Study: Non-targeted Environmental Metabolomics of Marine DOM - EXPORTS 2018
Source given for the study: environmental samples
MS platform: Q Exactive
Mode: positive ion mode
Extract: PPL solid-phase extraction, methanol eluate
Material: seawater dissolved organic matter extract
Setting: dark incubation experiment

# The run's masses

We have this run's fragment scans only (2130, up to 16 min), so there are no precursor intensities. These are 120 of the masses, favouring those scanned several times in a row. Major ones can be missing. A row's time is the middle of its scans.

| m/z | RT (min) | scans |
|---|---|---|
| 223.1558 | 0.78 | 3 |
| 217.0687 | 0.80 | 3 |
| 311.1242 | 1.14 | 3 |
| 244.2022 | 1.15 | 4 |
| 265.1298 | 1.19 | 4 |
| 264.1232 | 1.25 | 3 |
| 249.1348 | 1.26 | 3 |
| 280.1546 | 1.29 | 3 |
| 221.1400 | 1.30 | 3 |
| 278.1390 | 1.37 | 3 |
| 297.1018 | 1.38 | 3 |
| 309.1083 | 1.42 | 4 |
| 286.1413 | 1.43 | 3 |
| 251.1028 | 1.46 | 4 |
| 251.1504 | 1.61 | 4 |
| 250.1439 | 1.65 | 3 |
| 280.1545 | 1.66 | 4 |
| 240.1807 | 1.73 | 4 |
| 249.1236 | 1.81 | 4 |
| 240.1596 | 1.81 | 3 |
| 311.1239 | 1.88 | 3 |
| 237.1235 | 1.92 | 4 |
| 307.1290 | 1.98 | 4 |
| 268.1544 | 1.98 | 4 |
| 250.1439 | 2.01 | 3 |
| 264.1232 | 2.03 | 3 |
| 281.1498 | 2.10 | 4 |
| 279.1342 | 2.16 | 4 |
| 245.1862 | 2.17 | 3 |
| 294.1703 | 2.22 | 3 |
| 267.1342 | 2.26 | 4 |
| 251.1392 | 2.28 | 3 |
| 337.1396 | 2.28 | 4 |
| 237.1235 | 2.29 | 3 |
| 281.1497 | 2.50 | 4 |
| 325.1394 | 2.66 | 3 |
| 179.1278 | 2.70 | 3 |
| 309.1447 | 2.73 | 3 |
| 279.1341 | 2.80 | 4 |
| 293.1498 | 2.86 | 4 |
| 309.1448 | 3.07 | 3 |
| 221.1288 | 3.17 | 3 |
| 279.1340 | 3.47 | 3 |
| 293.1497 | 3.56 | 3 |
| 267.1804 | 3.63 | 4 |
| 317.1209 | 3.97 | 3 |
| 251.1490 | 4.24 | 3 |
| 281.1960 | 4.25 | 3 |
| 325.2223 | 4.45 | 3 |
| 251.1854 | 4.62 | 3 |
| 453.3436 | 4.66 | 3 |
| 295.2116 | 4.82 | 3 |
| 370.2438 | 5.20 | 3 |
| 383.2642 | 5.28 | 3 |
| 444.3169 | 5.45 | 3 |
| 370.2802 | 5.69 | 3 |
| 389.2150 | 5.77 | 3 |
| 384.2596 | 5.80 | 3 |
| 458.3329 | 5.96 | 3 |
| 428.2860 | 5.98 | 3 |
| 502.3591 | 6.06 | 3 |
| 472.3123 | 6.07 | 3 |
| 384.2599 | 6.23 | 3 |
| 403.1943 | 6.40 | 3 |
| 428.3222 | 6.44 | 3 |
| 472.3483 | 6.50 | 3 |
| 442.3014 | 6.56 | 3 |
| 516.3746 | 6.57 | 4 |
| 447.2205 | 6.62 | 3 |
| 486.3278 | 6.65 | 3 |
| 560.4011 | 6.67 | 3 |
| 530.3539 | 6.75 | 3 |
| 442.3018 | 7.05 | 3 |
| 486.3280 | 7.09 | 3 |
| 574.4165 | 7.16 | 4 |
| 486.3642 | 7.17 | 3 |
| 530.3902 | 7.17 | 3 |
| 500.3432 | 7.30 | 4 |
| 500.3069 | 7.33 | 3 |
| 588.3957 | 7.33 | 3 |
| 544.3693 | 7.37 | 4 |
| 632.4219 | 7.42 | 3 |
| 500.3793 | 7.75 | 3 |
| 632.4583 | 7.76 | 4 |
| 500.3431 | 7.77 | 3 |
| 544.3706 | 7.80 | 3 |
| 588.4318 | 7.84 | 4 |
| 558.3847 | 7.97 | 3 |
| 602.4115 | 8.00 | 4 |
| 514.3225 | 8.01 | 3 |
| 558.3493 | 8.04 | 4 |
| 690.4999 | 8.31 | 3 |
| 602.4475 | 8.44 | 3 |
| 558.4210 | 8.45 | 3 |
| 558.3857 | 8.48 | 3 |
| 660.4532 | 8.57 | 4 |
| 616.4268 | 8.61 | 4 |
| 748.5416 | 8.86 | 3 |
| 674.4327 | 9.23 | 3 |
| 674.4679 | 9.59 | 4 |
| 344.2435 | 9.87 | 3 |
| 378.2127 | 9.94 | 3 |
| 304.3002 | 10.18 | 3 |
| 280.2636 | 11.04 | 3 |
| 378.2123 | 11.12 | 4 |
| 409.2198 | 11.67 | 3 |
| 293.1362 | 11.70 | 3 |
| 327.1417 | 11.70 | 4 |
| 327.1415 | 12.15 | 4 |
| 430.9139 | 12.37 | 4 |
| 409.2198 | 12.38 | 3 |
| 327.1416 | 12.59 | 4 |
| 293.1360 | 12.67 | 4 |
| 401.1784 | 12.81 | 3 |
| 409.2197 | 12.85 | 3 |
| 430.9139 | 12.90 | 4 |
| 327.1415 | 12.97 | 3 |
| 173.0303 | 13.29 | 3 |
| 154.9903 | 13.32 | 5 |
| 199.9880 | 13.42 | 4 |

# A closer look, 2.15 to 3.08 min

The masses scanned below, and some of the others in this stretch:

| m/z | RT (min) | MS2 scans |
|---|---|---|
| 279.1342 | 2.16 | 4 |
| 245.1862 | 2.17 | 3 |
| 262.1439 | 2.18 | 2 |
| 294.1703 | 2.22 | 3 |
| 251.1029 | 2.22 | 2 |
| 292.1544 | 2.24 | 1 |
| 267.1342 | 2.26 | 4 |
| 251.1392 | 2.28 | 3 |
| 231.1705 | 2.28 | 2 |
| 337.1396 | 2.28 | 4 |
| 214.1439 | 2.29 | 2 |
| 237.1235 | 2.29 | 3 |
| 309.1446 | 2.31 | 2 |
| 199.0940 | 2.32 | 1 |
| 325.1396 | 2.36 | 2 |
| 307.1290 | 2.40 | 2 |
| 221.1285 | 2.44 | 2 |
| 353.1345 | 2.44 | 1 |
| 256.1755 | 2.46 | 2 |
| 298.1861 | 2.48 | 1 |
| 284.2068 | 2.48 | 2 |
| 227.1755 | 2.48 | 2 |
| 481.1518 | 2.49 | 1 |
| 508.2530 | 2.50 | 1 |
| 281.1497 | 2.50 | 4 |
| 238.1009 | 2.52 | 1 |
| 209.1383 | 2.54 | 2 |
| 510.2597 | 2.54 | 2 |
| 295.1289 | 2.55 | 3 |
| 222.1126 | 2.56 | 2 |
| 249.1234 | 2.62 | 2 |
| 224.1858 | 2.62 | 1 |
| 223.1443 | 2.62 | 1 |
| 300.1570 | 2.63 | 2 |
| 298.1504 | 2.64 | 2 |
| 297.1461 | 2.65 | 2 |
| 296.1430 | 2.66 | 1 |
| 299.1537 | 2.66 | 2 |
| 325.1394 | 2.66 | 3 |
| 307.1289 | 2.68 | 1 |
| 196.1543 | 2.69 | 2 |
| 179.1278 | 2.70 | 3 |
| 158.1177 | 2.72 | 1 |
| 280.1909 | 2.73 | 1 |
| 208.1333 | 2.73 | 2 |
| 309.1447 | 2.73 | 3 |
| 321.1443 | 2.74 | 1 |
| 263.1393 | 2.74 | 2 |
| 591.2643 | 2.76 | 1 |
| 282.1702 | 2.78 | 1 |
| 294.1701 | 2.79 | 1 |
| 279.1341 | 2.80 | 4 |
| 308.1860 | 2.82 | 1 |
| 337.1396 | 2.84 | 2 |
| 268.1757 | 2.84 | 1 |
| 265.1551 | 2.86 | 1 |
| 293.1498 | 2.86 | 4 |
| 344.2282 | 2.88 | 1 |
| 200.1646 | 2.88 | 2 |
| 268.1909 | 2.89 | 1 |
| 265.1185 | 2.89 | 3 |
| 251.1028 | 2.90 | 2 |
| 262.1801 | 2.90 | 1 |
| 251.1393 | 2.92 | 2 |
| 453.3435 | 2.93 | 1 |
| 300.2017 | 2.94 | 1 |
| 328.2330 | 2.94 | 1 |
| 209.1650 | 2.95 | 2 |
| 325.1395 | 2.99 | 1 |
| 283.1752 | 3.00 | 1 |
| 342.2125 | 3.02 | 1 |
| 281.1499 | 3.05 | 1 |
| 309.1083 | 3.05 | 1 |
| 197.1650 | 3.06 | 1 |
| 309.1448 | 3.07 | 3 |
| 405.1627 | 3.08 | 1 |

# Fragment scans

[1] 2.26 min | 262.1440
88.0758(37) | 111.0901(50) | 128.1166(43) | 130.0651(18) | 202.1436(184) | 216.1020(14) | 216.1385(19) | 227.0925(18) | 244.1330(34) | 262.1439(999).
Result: The ion is C15H20NO3+.

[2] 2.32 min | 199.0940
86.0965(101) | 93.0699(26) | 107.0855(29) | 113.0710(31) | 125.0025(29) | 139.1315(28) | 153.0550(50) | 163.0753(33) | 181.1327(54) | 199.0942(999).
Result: Low-mass fragments fit 153.0550 C8H9O3+.

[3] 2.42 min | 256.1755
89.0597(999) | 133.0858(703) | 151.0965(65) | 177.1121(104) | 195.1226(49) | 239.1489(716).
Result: pentaethylene glycol, OCCOCCOCCOCCOCCO; C10H22O6, [M+NH4]+. No standard was run. Estimated probability 0.91.
Structure candidates for C10H22O6 [M+NH4]+, most likely first:
pentaethylene glycol, OCCOCCOCCOCCOCCO 0.91
something else 0.09
Peak assignments:
m/z 239.1489 C10H23O6+ (NH3 lost)
m/z 195.1226 C8H19O5+ (*OCCOCCOCCOCCO)
m/z 177.1121 C8H17O4+ (*CCOCCOCCOCCO)
m/z 151.0965 C6H15O4+ (*OCCOCCOCCO)
m/z 133.0858 C6H13O3+ (*CCOCCOCCO)
m/z 89.0597 C4H9O2+ (*CCOCCO)

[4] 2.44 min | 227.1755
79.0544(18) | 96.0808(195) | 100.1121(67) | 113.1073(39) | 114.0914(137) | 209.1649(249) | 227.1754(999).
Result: The ion is C12H23N2O2+. Estimated probability 0.99.
Peak assignments:
m/z 227.1754 C12H23N2O2+ (precursor)
m/z 209.1649 C12H21N2O+ (H2O lost)
m/z 114.0914 C6H12NO+ (C6H11NO lost)
m/z 113.1073 C6H13N2+ (C6H10O2 lost)
m/z 100.1121 C6H14N+ (C6H9NO2 lost)
m/z 96.0808 C6H10N+ (C6H13NO2 lost)
m/z 79.0544 C6H7+ (C6H16N2O2 lost)

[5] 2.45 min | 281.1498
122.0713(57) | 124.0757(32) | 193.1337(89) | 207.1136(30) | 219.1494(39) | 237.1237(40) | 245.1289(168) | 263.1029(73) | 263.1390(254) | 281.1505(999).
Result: The ion is C14H21N2O4+. Estimated probability 0.97.
Peak assignments:
m/z 281.1505 C14H21N2O4+ (precursor)
m/z 263.1390 C14H19N2O3+ (H2O lost)
m/z 245.1289 C14H17N2O2+ (2 H2O lost)
m/z 237.1237 C12H17N2O3+ (C2H4O lost)
m/z 219.1494 C13H19N2O+ (CH2O3 lost)
m/z 207.1136 C11H15N2O2+ (C3H6O2 lost)
m/z 193.1337 C11H17N2O+ (C3H4O3 lost)
m/z 124.0757 C7H10NO+ (C7H11NO3 lost)

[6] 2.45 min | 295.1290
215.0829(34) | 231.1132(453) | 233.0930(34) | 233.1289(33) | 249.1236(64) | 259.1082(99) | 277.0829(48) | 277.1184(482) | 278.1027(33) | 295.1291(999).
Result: The ion is C14H19N2O5+. Estimated probability 1.00.
Peak assignments:
m/z 295.1291 C14H19N2O5+ (precursor)
m/z 278.1027 C14H16NO5+ (NH3 lost)
m/z 277.1184 C14H17N2O4+ (H2O lost)
m/z 259.1082 C14H15N2O3+ (2 H2O lost)
m/z 249.1236 C13H17N2O3+ (CH2O2 lost)
m/z 233.1289 C13H17N2O2+ (CH2O3 lost)
m/z 233.0930 C12H13N2O3+ (C2H6O2 lost)
m/z 231.1132 C13H15N2O2+ (CH2O2 + H2O lost)

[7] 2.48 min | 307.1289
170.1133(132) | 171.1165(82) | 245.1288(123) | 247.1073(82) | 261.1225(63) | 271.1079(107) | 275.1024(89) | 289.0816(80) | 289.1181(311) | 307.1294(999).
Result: The ion is C15H19N2O5+. Estimated probability 0.99.
Peak assignments:
m/z 307.1294 C15H19N2O5+ (precursor)
m/z 289.1181 C15H17N2O4+ (H2O lost)
m/z 275.1024 C14H15N2O4+ (CH4O lost)
m/z 271.1079 C15H15N2O3+ (2 H2O lost)
m/z 247.1073 C13H15N2O3+ (C2H4O2 lost)
m/z 245.1288 C14H17N2O2+ (CH2O3 lost)
m/z 171.1165 C13H15+ (C2H4N2O5 lost)

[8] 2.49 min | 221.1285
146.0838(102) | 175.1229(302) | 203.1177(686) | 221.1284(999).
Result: The ion is C12H17N2O2+. Estimated probability 1.00.
Peak assignments:
m/z 221.1284 C12H17N2O2+ (precursor)
m/z 203.1177 C12H15N2O+ (H2O lost)
m/z 175.1229 C11H15N2+ (CH2O2 lost)
m/z 146.0838 C9H10N2+•

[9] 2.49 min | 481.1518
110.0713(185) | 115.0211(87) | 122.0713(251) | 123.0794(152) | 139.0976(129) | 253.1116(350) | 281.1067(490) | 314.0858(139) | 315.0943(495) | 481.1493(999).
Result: Low-mass fragments fit 139.0976 C6H11N4+, 122.0713 C6H8N3+, 110.0713 C5H8N3+. Commonly read as 110.0713 (histidine immonium), though other structures fit.

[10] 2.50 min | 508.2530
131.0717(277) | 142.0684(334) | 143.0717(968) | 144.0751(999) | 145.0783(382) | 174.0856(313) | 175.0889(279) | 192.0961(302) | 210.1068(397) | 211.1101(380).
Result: Unknown.

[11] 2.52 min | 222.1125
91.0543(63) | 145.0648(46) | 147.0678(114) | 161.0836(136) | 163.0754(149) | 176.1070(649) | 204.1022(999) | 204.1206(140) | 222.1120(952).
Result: Ion C12H16NO3+, likely [M+H]+ of C12H15NO3; structure open. Estimated probability 0.91.
Peak assignments:
m/z 222.1120 C12H16NO3+ (precursor)
m/z 204.1022 C12H14NO2+ (H2O lost)
m/z 176.1070 C11H14NO+ (CH2O2 lost)
m/z 163.0754 C10H11O2+ (C2H5NO lost)
m/z 161.0836 C10H11NO+•
m/z 147.0678 C9H9NO+•
m/z 145.0648 C10H9O+ (C2H7NO2 lost)
m/z 91.0543 C7H7+ (C5H9NO3 lost)

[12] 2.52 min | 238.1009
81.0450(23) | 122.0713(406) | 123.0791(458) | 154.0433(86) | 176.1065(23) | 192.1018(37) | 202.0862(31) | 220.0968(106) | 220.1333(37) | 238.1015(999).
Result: Candidate ion formulas, none certain: C11H16N3OS+, score 0.56. The first would be C11H15N3OS as [M+H]+. Under C11H16N3OS+: fragment formulas: 176.1065 C11H14NO+, 154.0433 C6H8N3S+, 122.0713 C6H8N3+, 81.0450 C4H5N2+.

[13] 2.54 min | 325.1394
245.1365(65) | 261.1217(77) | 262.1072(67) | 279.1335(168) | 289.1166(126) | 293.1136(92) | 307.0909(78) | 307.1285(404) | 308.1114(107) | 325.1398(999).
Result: The ion is C15H21N2O6+. Estimated probability 0.99.
Peak assignments:
m/z 325.1398 C15H21N2O6+ (precursor)
m/z 307.1285 C15H19N2O5+ (H2O lost)
m/z 293.1136 C14H17N2O5+ (CH4O lost)
m/z 279.1335 C14H19N2O4+ (CH2O2 lost)
m/z 262.1072 C14H16NO4+ (CH5NO2 lost)

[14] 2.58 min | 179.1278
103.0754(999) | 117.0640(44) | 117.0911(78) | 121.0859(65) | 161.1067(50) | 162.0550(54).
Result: Ion C8H19O4+, likely [M+H]+ of C8H18O4; structure open. Estimated probability 0.92.
Structure candidates for C8H18O4 [M+H]+, most likely first:
2-(2-(2-ethoxyethoxy)ethoxy)ethanol, COCCOCCOCCOC 0.13
3-[3-(2-hydroxyethoxy)propoxy]propan-1-ol, OCCCOCCCOCCO 0.04
something else 0.83
Peak assignments:
m/z 121.0859 C5H13O3+ (C3H6O lost)
m/z 117.0911 C6H13O2+ (C2H6O2 lost)
m/z 103.0754 C5H11O2+ (C3H8O2 lost)

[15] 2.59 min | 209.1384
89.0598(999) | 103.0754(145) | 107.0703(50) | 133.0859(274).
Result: The ion is C9H21O5+. Estimated probability 1.00.
Peak assignments:
m/z 133.0859 C6H13O3+ (C3H8O2 lost)
m/z 107.0703 C4H11O3+ (C5H10O2 lost)
m/z 103.0754 C5H11O2+ (C4H10O3 lost)
m/z 89.0598 C4H9O2+ (C5H12O3 lost)

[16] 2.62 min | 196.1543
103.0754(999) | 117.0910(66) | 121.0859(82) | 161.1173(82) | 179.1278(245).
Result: Comes out with scan 14, and together they fit one molecule, C8H18O4, as [M+H]+ there and [M+NH4]+ here. That would make the ion C8H22NO4+.
Structure candidates for C8H18O4 [M+NH4]+, most likely first:
2-(2-(2-ethoxyethoxy)ethoxy)ethanol, COCCOCCOCCOC 0.08
3-[3-(2-hydroxyethoxy)propoxy]propan-1-ol, OCCCOCCCOCCO 0.03
1-[1-(2-hydroxyethoxy)propan-2-yloxy]propan-2-ol, CC(O)COC(C)COCCO (in silico) 0.03
something else 0.86
Peak assignments:
m/z 179.1278 C8H19O4+ (NH3 lost)
m/z 161.1173 C8H17O3+ (H2O + NH3 lost)
m/z 121.0859 C5H13O3+ (C3H9NO lost)
m/z 117.0910 C6H13O2+
m/z 103.0754 C5H11O2+

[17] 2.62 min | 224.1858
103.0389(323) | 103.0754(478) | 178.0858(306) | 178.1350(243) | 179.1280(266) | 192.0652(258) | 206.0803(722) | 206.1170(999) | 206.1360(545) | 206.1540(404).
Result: Neutral losses: C2H7N to 179.1280.

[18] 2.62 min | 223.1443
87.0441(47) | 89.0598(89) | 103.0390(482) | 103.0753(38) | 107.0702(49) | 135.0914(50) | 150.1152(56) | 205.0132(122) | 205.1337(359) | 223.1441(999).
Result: Best ion formula, uncertain: C12H19N2O2+.

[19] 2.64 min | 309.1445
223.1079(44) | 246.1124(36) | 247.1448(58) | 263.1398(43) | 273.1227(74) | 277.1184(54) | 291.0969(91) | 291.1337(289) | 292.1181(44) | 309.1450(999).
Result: The ion is C15H21N2O5+. Estimated probability 0.99.
Peak assignments:
m/z 309.1450 C15H21N2O5+ (precursor)
m/z 292.1181 C15H18NO5+ (NH3 lost)
m/z 291.1337 C15H19N2O4+ (H2O lost)
m/z 277.1184 C14H17N2O4+ (CH4O lost)
m/z 273.1227 C15H17N2O3+ (2 H2O lost)
m/z 263.1398 C14H19N2O3+ (CH2O2 lost)
m/z 247.1448 C14H19N2O2+ (CH2O3 lost)
m/z 246.1124 C14H16NO3+ (CH5NO2 lost)
m/z 223.1079 C11H15N2O3+ (C4H6O2 lost)

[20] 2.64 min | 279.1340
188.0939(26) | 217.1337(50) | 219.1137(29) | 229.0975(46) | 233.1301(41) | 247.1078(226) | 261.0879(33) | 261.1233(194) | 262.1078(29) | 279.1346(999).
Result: The ion is C14H19N2O4+. Estimated probability 0.95.
Peak assignments:
m/z 279.1346 C14H19N2O4+ (precursor)
m/z 262.1078 C14H16NO4+ (NH3 lost)
m/z 261.1233 C14H17N2O3+ (H2O lost)
m/z 247.1078 C13H15N2O3+ (CH4O lost)
m/z 229.0975 C13H13N2O2+
m/z 219.1137 C12H15N2O2+ (C2H4O2 lost)
m/z 217.1337 C13H17N2O+ (CH2O3 lost)
m/z 188.0939 C11H12N2O+•

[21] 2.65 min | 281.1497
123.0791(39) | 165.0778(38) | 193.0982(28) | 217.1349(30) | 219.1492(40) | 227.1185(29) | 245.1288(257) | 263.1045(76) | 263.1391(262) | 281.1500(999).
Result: The ion is C14H21N2O4+. Estimated probability 1.00.
Peak assignments:
m/z 281.1500 C14H21N2O4+ (precursor)
m/z 263.1391 C14H19N2O3+ (H2O lost)
m/z 245.1288 C14H17N2O2+ (2 H2O lost)
m/z 227.1185 C14H15N2O+ (3 H2O lost)
m/z 219.1492 C13H19N2O+ (CH2O3 lost)
m/z 193.0982 C10H13N2O2+ (C4H8O2 lost)
m/z 165.0778 C9H11NO2+•

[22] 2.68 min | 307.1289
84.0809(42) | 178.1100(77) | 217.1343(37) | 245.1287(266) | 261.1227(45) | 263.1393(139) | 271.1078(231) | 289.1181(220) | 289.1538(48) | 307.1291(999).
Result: The ion is C15H19N2O5+. Possibly formed in the source. Estimated probability 0.99.
Peak assignments:
m/z 307.1291 C15H19N2O5+ (precursor)
m/z 289.1181 C15H17N2O4+ (H2O lost)
m/z 271.1078 C15H15N2O3+ (2 H2O lost)
m/z 263.1393 C14H19N2O3+ (CO2 lost)
m/z 261.1227 C14H17N2O3+ (CH2O2 lost)
m/z 245.1287 C14H17N2O2+ (CH2O3 lost)
m/z 217.1343 C13H17N2O+ (C2H2O4 lost)
m/z 178.1100 C10H14N2O+•
m/z 84.0809 C5H10N+

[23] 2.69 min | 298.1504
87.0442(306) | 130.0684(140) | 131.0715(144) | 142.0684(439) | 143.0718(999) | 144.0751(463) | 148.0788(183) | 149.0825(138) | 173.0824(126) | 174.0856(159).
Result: Low-mass fragments fit 149.0825 C7H9N4+, 87.0442 C4H7O2+.

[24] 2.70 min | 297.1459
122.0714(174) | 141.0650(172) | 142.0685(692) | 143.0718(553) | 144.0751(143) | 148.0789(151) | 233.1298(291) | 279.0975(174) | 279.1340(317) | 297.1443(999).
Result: Neutral losses: CH2O2 + H2O to 233.1298. Low-mass fragments fit 122.0714 C6H8N3+.

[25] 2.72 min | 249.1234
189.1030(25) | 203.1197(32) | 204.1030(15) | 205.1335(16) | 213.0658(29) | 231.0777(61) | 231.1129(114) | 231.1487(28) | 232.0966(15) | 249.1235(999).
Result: The ion is C13H17N2O3+. Estimated probability 1.00.
Peak assignments:
m/z 249.1235 C13H17N2O3+ (precursor)
m/z 232.0966 C13H14NO3+ (NH3 lost)
m/z 231.1129 C13H15N2O2+ (H2O lost)
m/z 205.1335 C12H17N2O+ (CO2 lost)
m/z 204.1030 C12H14NO2+ (CH3NO lost)
m/z 189.1030 C11H13N2O+ (C2H4O2 lost)

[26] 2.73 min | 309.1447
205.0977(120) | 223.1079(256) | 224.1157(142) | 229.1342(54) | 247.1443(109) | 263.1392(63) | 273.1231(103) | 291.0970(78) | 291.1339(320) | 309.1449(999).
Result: The ion is C15H21N2O5+. Estimated probability 0.99.
Peak assignments:
m/z 309.1449 C15H21N2O5+ (precursor)
m/z 291.1339 C15H19N2O4+ (H2O lost)
m/z 273.1231 C15H17N2O3+ (2 H2O lost)
m/z 263.1392 C14H19N2O3+ (CH2O2 lost)
m/z 247.1443 C14H19N2O2+ (CH2O3 lost)
m/z 229.1342 C14H17N2O+ (CH4O4 lost)
m/z 224.1157 C11H16N2O3+•
m/z 223.1079 C11H15N2O3+ (C4H6O2 lost)
m/z 205.0977 C11H13N2O2+ (C4H8O3 lost)

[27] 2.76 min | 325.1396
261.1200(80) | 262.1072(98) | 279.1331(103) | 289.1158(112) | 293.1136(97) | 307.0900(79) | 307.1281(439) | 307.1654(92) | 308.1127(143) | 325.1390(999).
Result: The ion is C15H21N2O6+. Estimated probability 0.99.
Peak assignments:
m/z 325.1390 C15H21N2O6+ (precursor)
m/z 308.1127 C15H18NO6+ (NH3 lost)
m/z 307.1281 C15H19N2O5+ (H2O lost)
m/z 293.1136 C14H17N2O5+ (CH4O lost)
m/z 279.1331 C14H19N2O4+ (CH2O2 lost)
m/z 262.1072 C14H16NO4+ (CH5NO2 lost)

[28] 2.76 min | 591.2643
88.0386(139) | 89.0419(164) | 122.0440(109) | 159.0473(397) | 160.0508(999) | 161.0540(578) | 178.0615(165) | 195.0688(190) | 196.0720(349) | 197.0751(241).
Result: No confident match or formula.

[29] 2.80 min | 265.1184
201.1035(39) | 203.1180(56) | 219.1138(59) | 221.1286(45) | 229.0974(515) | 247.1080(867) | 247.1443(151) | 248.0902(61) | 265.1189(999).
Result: Ion C13H17N2O4+, likely [M+H]+ of C13H16N2O4; structure open. Estimated probability 0.72.
Peak assignments:
m/z 265.1189 C13H17N2O4+ (precursor)
m/z 247.1080 C13H15N2O3+ (H2O lost)
m/z 229.0974 C13H13N2O2+ (2 H2O lost)
m/z 221.1286 C12H17N2O2+ (CO2 lost)
m/z 219.1138 C12H15N2O2+ (CH2O2 lost)
m/z 203.1180 C12H15N2O+ (CH2O3 lost)

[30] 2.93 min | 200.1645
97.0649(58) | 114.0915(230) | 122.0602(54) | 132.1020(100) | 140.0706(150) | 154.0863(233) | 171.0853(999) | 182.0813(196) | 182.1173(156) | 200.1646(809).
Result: Best ion formula, uncertain: C11H22NO2+.

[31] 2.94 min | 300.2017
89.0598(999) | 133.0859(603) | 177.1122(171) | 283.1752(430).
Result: Hexaethylene glycol, OCCOCCOCCOCCOCCOCCO; C12H26O7, [M+NH4]+. No standard was run. Estimated probability 0.95.
Structure candidates for C12H26O7 [M+NH4]+, most likely first:
Hexaethylene glycol, OCCOCCOCCOCCOCCOCCO 0.95
something else 0.05
Peak assignments:
m/z 283.1752 C12H27O7+ (NH3 lost)
m/z 133.0859 C6H13O3+ (*CCOCCOCCO)
m/z 89.0598 C4H9O2+ (*CCOCCO)

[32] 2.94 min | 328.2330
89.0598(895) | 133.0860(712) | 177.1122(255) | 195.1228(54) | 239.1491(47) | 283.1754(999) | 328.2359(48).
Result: [M+NH4]+ of C14H30O7; best candidate, uncertain: CCOCCOCCOCCOCCOCCOCCO. Estimated probability 0.63.
Structure candidates for C14H30O7 [M+NH4]+, most likely first:
CCOCCOCCOCCOCCOCCOCCO 0.63
something else 0.37
Peak assignments:
m/z 328.2359 C14H34NO7+ (precursor)
m/z 283.1754 C12H27O7+ (C2H7N lost)
m/z 239.1491 C10H23O6+ (C4H11NO lost)
m/z 195.1228 C8H19O5+ (C6H15NO2 lost)
m/z 177.1122 C8H17O4+
m/z 133.0860 C6H13O3+
m/z 89.0598 C4H9O2+

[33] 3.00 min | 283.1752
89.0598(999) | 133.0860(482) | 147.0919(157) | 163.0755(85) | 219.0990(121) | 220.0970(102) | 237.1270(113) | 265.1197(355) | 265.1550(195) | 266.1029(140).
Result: Appears at about the same time as scan 31, and together they fit one molecule, C12H26O7, as [M+NH4]+ there and [M+H]+ here. Without that clue: Low-mass fragments fit 147.0919 C9H11N2+, 133.0860 C6H13O3+, 89.0598 C4H9O2+. Commonly read as 133.0860 (polyethylene glycol unit), 89.0598 (polyethylene glycol unit), though other structures fit.

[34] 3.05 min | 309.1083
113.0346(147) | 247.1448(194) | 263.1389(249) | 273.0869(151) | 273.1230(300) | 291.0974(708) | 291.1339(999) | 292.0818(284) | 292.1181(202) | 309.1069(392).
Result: Best ion formula, uncertain: C14H17N2O6+.

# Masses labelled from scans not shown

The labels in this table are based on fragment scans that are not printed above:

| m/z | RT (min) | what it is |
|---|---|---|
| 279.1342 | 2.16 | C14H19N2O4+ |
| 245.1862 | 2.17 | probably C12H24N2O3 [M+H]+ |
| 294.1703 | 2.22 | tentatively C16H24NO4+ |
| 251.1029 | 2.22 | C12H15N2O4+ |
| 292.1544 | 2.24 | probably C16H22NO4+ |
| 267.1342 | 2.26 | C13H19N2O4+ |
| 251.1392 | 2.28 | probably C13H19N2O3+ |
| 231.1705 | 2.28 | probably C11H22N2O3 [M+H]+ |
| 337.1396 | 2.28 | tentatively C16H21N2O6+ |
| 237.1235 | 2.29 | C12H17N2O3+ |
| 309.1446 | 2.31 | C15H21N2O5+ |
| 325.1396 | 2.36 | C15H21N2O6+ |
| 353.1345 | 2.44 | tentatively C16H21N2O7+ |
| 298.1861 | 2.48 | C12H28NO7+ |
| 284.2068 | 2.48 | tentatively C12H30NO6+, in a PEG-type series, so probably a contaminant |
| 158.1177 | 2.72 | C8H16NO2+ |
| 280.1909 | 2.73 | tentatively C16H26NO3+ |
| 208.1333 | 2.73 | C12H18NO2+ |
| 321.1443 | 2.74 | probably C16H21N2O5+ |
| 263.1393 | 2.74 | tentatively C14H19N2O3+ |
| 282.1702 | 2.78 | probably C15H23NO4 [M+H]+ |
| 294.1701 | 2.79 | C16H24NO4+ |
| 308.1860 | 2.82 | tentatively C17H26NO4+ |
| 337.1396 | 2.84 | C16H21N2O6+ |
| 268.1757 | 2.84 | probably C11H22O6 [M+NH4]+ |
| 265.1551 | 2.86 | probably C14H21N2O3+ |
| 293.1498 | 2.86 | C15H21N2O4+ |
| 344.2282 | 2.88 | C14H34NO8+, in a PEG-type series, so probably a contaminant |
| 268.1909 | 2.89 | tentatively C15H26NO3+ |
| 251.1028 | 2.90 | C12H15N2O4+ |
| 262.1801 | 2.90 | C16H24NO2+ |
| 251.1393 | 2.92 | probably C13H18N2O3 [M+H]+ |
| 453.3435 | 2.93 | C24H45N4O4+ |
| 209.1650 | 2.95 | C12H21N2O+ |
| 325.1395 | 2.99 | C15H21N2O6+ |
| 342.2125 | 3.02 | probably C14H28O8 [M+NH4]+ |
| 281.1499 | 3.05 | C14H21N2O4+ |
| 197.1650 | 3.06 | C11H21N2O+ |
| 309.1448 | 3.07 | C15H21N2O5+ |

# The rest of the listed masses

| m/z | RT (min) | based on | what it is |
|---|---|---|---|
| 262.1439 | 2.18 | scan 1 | probably C15H20NO3+ |
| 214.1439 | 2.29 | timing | probably [M+H-NH3]+ of the molecule that gives 231.1705 (C11H22N2O3) |
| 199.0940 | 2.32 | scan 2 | unknown |
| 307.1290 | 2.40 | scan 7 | C15H19N2O5+ |
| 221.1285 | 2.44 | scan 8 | C12H17N2O2+ |
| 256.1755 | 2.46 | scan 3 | pentaethylene glycol, C10H22O6 [M+NH4]+, usually a lab contaminant |
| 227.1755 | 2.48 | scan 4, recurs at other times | C12H23N2O2+ (perhaps background, or a peak's tail) |
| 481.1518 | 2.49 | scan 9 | unknown |
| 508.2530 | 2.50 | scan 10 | unknown |
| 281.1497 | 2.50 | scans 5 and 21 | C14H21N2O4+ |
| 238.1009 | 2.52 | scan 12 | unknown |
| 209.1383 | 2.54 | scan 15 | C9H21O5+ |
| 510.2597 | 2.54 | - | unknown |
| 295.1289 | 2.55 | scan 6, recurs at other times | C14H19N2O5+ (perhaps background, or a peak's tail) |
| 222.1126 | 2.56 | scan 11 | probably C12H15NO3 [M+H]+ |
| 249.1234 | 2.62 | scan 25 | C13H17N2O3+ |
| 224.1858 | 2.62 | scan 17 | unknown |
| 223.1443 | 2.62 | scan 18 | tentatively C12H19N2O2+ |
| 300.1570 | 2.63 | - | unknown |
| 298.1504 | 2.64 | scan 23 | unknown |
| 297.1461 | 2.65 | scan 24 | unknown |
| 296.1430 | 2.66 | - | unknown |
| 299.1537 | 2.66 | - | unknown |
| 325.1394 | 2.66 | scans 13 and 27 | C15H21N2O6+ |
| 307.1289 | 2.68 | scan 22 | C15H19N2O5+ |
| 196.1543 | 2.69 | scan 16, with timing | probably [M+NH4]+ of the molecule that gives 179.1278 (C8H18O4) |
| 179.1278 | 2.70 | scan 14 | probably C8H18O4 [M+H]+ |
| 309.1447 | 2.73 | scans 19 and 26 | C15H21N2O5+ |
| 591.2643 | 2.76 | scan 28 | unknown |
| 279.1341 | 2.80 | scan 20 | C14H19N2O4+ |
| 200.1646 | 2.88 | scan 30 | tentatively C11H22NO2+ |
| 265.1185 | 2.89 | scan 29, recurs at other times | probably C13H16N2O4 [M+H]+ (perhaps background, or a peak's tail) |
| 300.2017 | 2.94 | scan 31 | Hexaethylene glycol, C12H26O7 [M+NH4]+, usually a lab contaminant |
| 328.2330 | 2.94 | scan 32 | tentatively CCOCCOCCOCCOCCOCCOCCO, C14H30O7 [M+NH4]+, usually a lab contaminant |
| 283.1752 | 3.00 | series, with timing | probably [M+H]+ of the molecule that gives 300.2017 (Hexaethylene glycol), usually a lab contaminant |
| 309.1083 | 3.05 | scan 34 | tentatively C14H17N2O6+ |
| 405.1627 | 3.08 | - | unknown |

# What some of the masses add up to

- At 2.28 min, 2 masses probably come from one molecule, C11H22N2O3: 231.1705 [M+H]+ and 214.1439 [M+H-NH3]+.
- At 2.70 min, 2 masses probably come from one molecule, C8H18O4: 179.1278 [M+H]+ and 196.1543 [M+NH4]+.
- At 2.94 min, 2 masses probably come from one molecule, Hexaethylene glycol (C12H26O7), usually a lab contaminant: 300.2017 [M+NH4]+ and 283.1752 [M+H]+.